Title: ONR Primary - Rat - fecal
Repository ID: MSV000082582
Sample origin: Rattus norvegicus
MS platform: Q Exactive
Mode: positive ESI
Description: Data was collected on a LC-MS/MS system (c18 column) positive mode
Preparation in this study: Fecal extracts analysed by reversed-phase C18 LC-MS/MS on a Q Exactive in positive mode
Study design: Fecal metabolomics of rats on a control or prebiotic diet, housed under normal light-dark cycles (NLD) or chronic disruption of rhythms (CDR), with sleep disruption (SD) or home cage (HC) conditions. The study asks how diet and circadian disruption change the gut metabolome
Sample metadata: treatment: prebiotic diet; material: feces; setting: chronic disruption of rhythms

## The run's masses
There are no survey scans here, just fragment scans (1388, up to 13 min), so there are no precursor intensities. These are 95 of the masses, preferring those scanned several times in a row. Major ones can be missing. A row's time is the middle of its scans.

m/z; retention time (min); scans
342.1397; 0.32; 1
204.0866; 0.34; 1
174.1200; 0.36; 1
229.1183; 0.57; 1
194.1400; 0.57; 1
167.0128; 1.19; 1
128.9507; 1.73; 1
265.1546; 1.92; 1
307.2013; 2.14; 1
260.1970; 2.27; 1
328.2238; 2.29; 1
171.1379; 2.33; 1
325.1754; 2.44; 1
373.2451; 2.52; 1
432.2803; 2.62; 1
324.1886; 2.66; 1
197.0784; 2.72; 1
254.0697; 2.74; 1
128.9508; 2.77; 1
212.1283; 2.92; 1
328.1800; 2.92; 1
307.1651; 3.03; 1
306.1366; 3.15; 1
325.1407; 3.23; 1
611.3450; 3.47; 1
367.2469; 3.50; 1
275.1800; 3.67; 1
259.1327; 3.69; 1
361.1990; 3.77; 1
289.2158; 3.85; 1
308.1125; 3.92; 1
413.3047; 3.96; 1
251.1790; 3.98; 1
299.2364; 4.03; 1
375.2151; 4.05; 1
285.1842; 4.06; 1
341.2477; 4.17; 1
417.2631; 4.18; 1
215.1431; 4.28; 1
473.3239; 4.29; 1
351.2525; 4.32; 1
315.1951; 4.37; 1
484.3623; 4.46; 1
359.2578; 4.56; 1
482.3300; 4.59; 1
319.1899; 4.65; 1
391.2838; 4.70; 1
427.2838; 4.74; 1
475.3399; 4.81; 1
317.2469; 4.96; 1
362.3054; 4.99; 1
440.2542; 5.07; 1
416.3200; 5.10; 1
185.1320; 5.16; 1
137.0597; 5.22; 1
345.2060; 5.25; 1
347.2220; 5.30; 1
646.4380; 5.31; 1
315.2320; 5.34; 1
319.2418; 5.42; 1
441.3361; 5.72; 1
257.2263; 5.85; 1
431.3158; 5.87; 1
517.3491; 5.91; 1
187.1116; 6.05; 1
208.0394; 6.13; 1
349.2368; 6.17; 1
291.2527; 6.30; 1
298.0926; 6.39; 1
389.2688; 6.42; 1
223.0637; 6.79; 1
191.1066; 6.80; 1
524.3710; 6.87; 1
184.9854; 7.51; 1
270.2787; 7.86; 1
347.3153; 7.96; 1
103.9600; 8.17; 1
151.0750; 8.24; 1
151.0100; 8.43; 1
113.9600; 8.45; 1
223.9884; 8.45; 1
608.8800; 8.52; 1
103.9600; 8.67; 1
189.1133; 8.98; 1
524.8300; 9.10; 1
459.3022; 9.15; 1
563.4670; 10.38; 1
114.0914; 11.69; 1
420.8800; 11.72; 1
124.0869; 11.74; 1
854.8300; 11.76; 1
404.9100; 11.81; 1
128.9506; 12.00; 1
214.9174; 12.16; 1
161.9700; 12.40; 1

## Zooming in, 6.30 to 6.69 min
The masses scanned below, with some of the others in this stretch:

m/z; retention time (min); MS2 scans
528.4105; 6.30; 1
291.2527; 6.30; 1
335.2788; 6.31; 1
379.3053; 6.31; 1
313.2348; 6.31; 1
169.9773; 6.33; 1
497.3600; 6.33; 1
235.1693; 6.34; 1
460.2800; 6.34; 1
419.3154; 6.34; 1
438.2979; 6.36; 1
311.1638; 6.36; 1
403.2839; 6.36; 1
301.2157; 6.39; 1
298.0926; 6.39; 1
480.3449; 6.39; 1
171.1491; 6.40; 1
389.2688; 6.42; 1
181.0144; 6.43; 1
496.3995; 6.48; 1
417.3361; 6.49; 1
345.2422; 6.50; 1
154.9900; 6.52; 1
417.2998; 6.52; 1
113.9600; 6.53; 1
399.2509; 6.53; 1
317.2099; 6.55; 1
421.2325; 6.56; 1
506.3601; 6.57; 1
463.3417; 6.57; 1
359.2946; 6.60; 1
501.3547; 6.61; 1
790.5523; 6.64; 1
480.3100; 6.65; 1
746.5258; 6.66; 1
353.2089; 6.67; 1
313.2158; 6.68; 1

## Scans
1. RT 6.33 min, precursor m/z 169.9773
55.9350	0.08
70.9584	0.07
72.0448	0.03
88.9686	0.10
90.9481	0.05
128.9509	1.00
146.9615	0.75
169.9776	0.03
Reads as inorganic or metal-containing ion.

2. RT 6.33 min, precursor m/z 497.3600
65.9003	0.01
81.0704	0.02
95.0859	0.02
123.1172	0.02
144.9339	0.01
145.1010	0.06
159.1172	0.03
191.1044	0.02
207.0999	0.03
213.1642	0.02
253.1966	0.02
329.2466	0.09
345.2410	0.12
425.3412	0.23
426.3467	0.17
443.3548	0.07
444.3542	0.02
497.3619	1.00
Best ion formula, uncertain: C30H50NaO4+.
Structure candidates for C30H50O4 [M+Na]+, most likely first: CC(C)=CCCC(C)=CC(O)CC(C)=CCCC1(C)C(CCCO)C(=C(C)C=O)CCC1(C)O 17%; CC(C)=CCCC(C)=CC(OC1(O)CC2CCC1(C)C2(C)C)OC1(O)CC2CCC1(C)C2(C)C 5%; Penidifarnesylin A, CC(C)=CCC(O)C(C)=CC(O)CC(C)=CCCC=C(C)CC(O)C=C(C)C(O)CC=C(C)C 5%; something else 73%
Assigned peaks: m/z 497.3619 precursor; m/z 426.3467 C27H47NaO2+•; m/z 345.2410 C20H34NaO3+; m/z 213.1642 C16H21+; m/z 207.0999 C10H16NaO3+; m/z 191.1044 C10H16NaO2+; m/z 159.1172 C12H15+; m/z 145.1010 C11H13+; m/z 123.1172 C9H15+; m/z 95.0859 C7H11+; m/z 81.0704 C6H9+

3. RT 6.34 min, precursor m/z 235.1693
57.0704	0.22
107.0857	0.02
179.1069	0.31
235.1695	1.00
Likely 3,5-Ditert-butyl-4-hydroxybenzaldehyde, CC(C)(C)c1cc(C=O)cc(C(C)(C)C)c1O (C15H22O2, [M+H]+).
Structure candidates for C15H22O2 [M+H]+, most likely first: 3,5-Ditert-butyl-4-hydroxybenzaldehyde, CC(C)(C)c1cc(C=O)cc(C(C)(C)C)c1O 88%; 3,5-Di-tert-butylsalicylaldehyde, CC(C)(C)c1cc(C=O)c(O)c(C(C)(C)C)c1 6%; something else 6%
Assigned peaks: m/z 235.1695 precursor; m/z 179.1069 C11H15O2+ (C4H8 lost); m/z 107.0857 C8H11+; m/z 57.0704 C4H9+

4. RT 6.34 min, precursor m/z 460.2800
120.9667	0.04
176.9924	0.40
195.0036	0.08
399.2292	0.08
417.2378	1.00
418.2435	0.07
A weak lead: LPE O-16:1, C21H44NO6P, [M+Na]+.
Assigned peaks: m/z 417.2378 C19H39NaO6P+ (C2H5N lost); m/z 399.2292 C19H37NaO5P+ (C2H7NO lost); m/z 195.0036 C3H9NaO6P+; m/z 176.9924 C3H7NaO5P+

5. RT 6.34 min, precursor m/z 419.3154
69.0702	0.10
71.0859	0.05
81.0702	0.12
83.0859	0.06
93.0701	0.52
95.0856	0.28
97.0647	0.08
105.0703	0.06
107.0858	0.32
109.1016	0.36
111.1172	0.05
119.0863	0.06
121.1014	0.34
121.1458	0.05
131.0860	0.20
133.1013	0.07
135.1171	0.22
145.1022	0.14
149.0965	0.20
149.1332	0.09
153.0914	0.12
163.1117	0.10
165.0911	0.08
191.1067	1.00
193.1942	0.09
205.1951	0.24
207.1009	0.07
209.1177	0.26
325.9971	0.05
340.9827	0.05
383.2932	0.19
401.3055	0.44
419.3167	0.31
Composition C26H43O4+; not identified further.
Assigned peaks: m/z 419.3167 precursor; m/z 401.3055 C26H41O3+ (H2O lost); m/z 383.2932 C26H39O2+ (2 H2O lost); m/z 209.1177 C12H17O3+; m/z 207.1009 C12H15O3+; m/z 205.1951 C15H25+; m/z 191.1067 C12H15O2+; m/z 165.0911 C10H13O2+; m/z 163.1117 C11H15O+; m/z 153.0914 C9H13O2+; m/z 149.1332 C11H17+; m/z 149.0965 C10H13O+; m/z 145.1022 C11H13+; m/z 135.1171 C10H15+; m/z 133.1013 C10H13+; m/z 131.0860 C10H11+; m/z 121.1014 C9H13+; m/z 119.0863 C9H11+; m/z 111.1172 C8H15+; m/z 109.1016 C8H13+; m/z 107.0858 C8H11+; m/z 105.0703 C8H9+; m/z 97.0647 C6H9O+; m/z 95.0856 C7H11+; m/z 93.0701 C7H9+; m/z 83.0859 C6H11+; m/z 81.0702 C6H9+; m/z 71.0859 C5H11+; m/z 69.0702 C5H9+

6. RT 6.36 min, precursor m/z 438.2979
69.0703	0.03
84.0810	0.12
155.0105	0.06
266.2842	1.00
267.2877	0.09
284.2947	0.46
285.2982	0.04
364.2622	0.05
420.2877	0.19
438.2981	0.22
Elutes with scan 4, and the two masses fit one molecule, C21H44NO6P, as [M+Na]+ there and [M+H]+ here. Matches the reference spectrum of LPE O-16:1: C21H44NO6P, ion [M+H]+. (ether lysophosphatidylethanolamine).
Assigned peaks: m/z 438.2981 precursor; m/z 420.2877 C21H43NO5P+ (H2O lost); m/z 364.2622 C18H39NO4P+ (C3H6O2 lost); m/z 284.2947 C18H38NO+; m/z 266.2842 C18H36N+; m/z 155.0105 C3H8O5P+; m/z 84.0810 C5H10N+

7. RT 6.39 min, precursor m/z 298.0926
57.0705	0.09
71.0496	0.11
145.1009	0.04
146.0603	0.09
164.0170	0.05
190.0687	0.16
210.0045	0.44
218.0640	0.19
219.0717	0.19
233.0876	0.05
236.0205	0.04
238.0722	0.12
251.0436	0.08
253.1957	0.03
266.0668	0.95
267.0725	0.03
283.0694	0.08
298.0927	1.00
Likely formula C14H19NO2S2 ([M+H]+, ion C14H20NO2S2+).
Assigned peaks: m/z 298.0927 precursor; m/z 266.0668 C13H16NOS2+ (CH4O lost); m/z 238.0722 C12H16NS2+ (C2H4O2 lost); m/z 219.0717 C12H13NOS+•; m/z 218.0640 C12H12NOS+; m/z 210.0045 C9H8NOS2+ (C5H12O lost); m/z 190.0687 C11H12NS+; m/z 164.0170 C8H6NOS+; m/z 146.0603 C9H8NO+; m/z 145.1009 C11H13+; m/z 71.0496 C4H7O+; m/z 57.0705 C4H9+

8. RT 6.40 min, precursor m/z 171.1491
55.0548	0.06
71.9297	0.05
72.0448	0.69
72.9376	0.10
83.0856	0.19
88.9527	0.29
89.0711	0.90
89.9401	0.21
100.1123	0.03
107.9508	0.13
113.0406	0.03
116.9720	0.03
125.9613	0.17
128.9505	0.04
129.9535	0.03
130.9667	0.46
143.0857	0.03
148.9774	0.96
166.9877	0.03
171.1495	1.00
Best ion formula, uncertain: C9H19N2O+.

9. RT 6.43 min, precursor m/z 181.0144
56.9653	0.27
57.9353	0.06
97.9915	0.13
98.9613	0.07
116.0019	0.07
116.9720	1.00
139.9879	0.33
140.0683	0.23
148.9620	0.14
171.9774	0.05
Reads as inorganic or metal-containing ion.

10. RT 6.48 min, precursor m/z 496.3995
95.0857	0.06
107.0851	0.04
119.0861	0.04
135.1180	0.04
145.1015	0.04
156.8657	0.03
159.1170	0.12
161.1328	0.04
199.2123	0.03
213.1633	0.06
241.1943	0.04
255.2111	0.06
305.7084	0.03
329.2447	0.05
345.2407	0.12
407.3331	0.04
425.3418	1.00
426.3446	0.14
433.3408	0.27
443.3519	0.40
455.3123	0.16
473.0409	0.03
Likely formula C29H50O5 ([M+NH4]+, ion C29H54NO5+). Likely class: Steroids and steroid derivatives.
Assigned peaks: m/z 443.3519 C29H47O3+ (2 H2O + NH3 lost); m/z 425.3418 C29H45O2+; m/z 407.3331 C29H43O+; m/z 255.2111 C19H27+; m/z 241.1943 C18H25+; m/z 213.1633 C16H21+; m/z 161.1328 C12H17+; m/z 159.1170 C12H15+; m/z 119.0861 C9H11+; m/z 95.0857 C7H11+

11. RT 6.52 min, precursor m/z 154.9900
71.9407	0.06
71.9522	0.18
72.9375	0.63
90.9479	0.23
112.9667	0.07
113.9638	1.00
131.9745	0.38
Reads as inorganic or metal-containing ion.

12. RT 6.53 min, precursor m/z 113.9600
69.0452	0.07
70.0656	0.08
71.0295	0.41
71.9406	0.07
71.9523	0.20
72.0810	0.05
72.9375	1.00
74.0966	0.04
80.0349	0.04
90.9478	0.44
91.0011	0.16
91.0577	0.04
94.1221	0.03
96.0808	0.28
No confident match or formula.

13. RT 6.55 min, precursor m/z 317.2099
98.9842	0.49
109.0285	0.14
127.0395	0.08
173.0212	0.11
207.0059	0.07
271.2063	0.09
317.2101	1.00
Composition C20H29O3+; not identified further. A better scan would help confirm this.

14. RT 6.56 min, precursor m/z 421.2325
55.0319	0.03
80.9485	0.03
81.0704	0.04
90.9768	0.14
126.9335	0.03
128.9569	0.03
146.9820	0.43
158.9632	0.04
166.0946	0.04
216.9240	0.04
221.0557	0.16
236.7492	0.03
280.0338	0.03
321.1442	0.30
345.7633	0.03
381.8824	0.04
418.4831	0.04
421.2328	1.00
Tentatively Tri(butoxyethyl)phosphate, CCCCOCCOP(=O)(OCCOCCCC)OCCOCCCC (C18H39O7P, [M+Na]+). Likely class: Organic phosphoric acids and derivatives. A better scan would help confirm this.
Structure candidates for C18H39O7P [M+Na]+, most likely first: Tri(butoxyethyl)phosphate, CCCCOCCOP(=O)(OCCOCCCC)OCCOCCCC 59%; something else 41%
Assigned peaks: m/z 421.2328 precursor; m/z 321.1442 C12H27NaO6P+; m/z 221.0557 C6H15NaO5P+; m/z 146.9820 C2H5NaO4P+; m/z 81.0704 C6H9+

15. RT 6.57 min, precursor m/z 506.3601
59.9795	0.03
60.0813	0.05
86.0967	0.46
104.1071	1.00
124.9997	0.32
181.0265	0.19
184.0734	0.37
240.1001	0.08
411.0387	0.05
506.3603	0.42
Lipid LPC O-18:2 (C26H52NO6P, [M+H]+); chains and positions are not fixed.
Assigned peaks: m/z 506.3603 precursor; m/z 240.1001 C8H19NO5P+; m/z 184.0734 C5H15NO4P+; m/z 181.0265 C5H10O5P+; m/z 124.9997 C2H6O4P+; m/z 104.1071 C5H14NO+; m/z 86.0967 C5H12N+; m/z 60.0813 C3H10N+

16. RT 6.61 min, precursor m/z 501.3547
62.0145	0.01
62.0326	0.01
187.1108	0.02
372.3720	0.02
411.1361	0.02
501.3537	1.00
Best ion formula, uncertain: C29H50NaO5+. A better scan would help confirm this.

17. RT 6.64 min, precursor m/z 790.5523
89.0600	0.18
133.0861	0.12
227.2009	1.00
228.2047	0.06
[M+NH4]+ of C38H76O15; probably CCCCCCCCCCCC(=O)OCCOCCOCCOCCOCCOCCOCCOCCOCCOCCOCCOCCOCCO or a near isomer. Likely class: Fatty Acyls.
Assigned peaks: m/z 227.2009 C14H27O2+; m/z 133.0861 C6H13O3+; m/z 89.0600 C4H9O2+

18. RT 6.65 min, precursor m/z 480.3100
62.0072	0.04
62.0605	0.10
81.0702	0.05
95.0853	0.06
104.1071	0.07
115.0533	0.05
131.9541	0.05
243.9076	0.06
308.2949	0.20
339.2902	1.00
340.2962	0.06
Level 3: LPE 18:1 | C23H46NO7P | [M+H]+. The chain is known only by its carbons and double bonds.
Assigned peaks: m/z 339.2902 C21H39O3+; m/z 308.2949 C20H38NO+; m/z 95.0853 C7H11+; m/z 81.0702 C6H9+; m/z 62.0605 C2H8NO+

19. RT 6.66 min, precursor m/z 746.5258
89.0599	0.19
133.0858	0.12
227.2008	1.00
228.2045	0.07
[M+NH4]+ of C36H72O14; probably CCCCCCCCCCCC(=O)OCCOCCOCCOCCOCCOCCOCCOCCOCCOCCOCCOCCO or a near isomer. Likely class: Fatty Acyls.
Assigned peaks: m/z 227.2008 C14H27O2+; m/z 133.0858 C6H13O3+; m/z 89.0599 C4H9O2+

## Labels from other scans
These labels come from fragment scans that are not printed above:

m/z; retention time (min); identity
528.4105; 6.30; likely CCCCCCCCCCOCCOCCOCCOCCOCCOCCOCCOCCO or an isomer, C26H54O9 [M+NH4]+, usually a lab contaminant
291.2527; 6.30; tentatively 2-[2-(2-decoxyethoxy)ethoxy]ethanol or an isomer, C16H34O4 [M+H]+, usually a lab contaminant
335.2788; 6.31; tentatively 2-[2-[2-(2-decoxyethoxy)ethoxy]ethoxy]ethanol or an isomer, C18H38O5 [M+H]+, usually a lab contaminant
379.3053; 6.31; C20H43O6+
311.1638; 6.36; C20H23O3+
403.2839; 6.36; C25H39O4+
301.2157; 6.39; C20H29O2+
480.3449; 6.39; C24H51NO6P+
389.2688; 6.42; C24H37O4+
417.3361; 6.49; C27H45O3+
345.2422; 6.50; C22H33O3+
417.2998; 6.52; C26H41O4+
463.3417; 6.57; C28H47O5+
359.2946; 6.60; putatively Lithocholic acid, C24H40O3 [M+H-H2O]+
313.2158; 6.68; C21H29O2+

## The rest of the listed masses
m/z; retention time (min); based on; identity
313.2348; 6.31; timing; probably [M+Na]+ of the molecule that gives 291.2527 (tentatively 2-[2-(2-decoxyethoxy)ethoxy]ethanol or an isomer), usually a lab contaminant
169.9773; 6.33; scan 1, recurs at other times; probably an inorganic or metal-containing ion (perhaps background, or a peak's tail)
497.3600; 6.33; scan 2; tentatively C30H50NaO4+
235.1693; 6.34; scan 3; likely 3,5-Ditert-butyl-4-hydroxybenzaldehyde, C15H22O2 [M+H]+, usually a lab contaminant
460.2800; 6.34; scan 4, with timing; probably [M+Na]+ of the molecule that gives 438.2979 (putatively LPE O-16:1)
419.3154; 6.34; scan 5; C26H43O4+
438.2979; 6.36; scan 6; putatively LPE O-16:1, C21H44NO6P [M+H]+
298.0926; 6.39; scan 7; probably C14H19NO2S2 [M+H]+
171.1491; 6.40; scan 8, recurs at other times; tentatively C9H19N2O+ (perhaps background, or a peak's tail)
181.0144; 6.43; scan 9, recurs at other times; probably an inorganic or metal-containing ion (perhaps background, or a peak's tail)
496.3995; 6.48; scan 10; probably C29H50O5 [M+NH4]+
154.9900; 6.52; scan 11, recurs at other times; probably an inorganic or metal-containing ion (perhaps background, or a peak's tail)
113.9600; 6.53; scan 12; not assigned
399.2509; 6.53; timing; probably [M+H]+ of the molecule that gives 421.2325 (tentatively Tri(butoxyethyl)phosphate), usually a lab contaminant
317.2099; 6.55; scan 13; probably C20H29O3+
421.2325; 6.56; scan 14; tentatively Tri(butoxyethyl)phosphate, C18H39O7P [M+Na]+, usually a lab contaminant
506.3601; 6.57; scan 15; LPC O-18:2, C26H52NO6P [M+H]+
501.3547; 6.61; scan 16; tentatively C29H50NaO5+
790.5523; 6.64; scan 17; likely CCCCCCCCCCCC(=O)OCCOCCOCCOCCOCCOCCOCCOCCOCCOCCOCCOCCOCCO or an isomer, C38H76O15 [M+NH4]+, usually a lab contaminant
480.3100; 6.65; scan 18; LPE 18:1, C23H46NO7P [M+H]+
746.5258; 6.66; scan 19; likely CCCCCCCCCCCC(=O)OCCOCCOCCOCCOCCOCCOCCOCCOCCOCCOCCOCCO or an isomer, C36H72O14 [M+NH4]+, usually a lab contaminant
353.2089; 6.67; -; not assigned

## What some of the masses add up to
- At 6.30 min, 2 masses probably come from one molecule, tentatively 2-[2-(2-decoxyethoxy)ethoxy]ethanol or an isomer (C16H34O4), usually a lab contaminant: 291.2527 [M+H]+ and 313.2348 [M+Na]+.
- At 6.36 min, 2 masses probably come from one molecule, putatively LPE O-16:1 (C21H44NO6P): 438.2979 [M+H]+ and 460.2800 [M+Na]+.
- At 6.56 min, 2 masses probably come from one molecule, tentatively Tri(butoxyethyl)phosphate (C18H39O7P), usually a lab contaminant: 421.2325 [M+Na]+ and 399.2509 [M+H]+.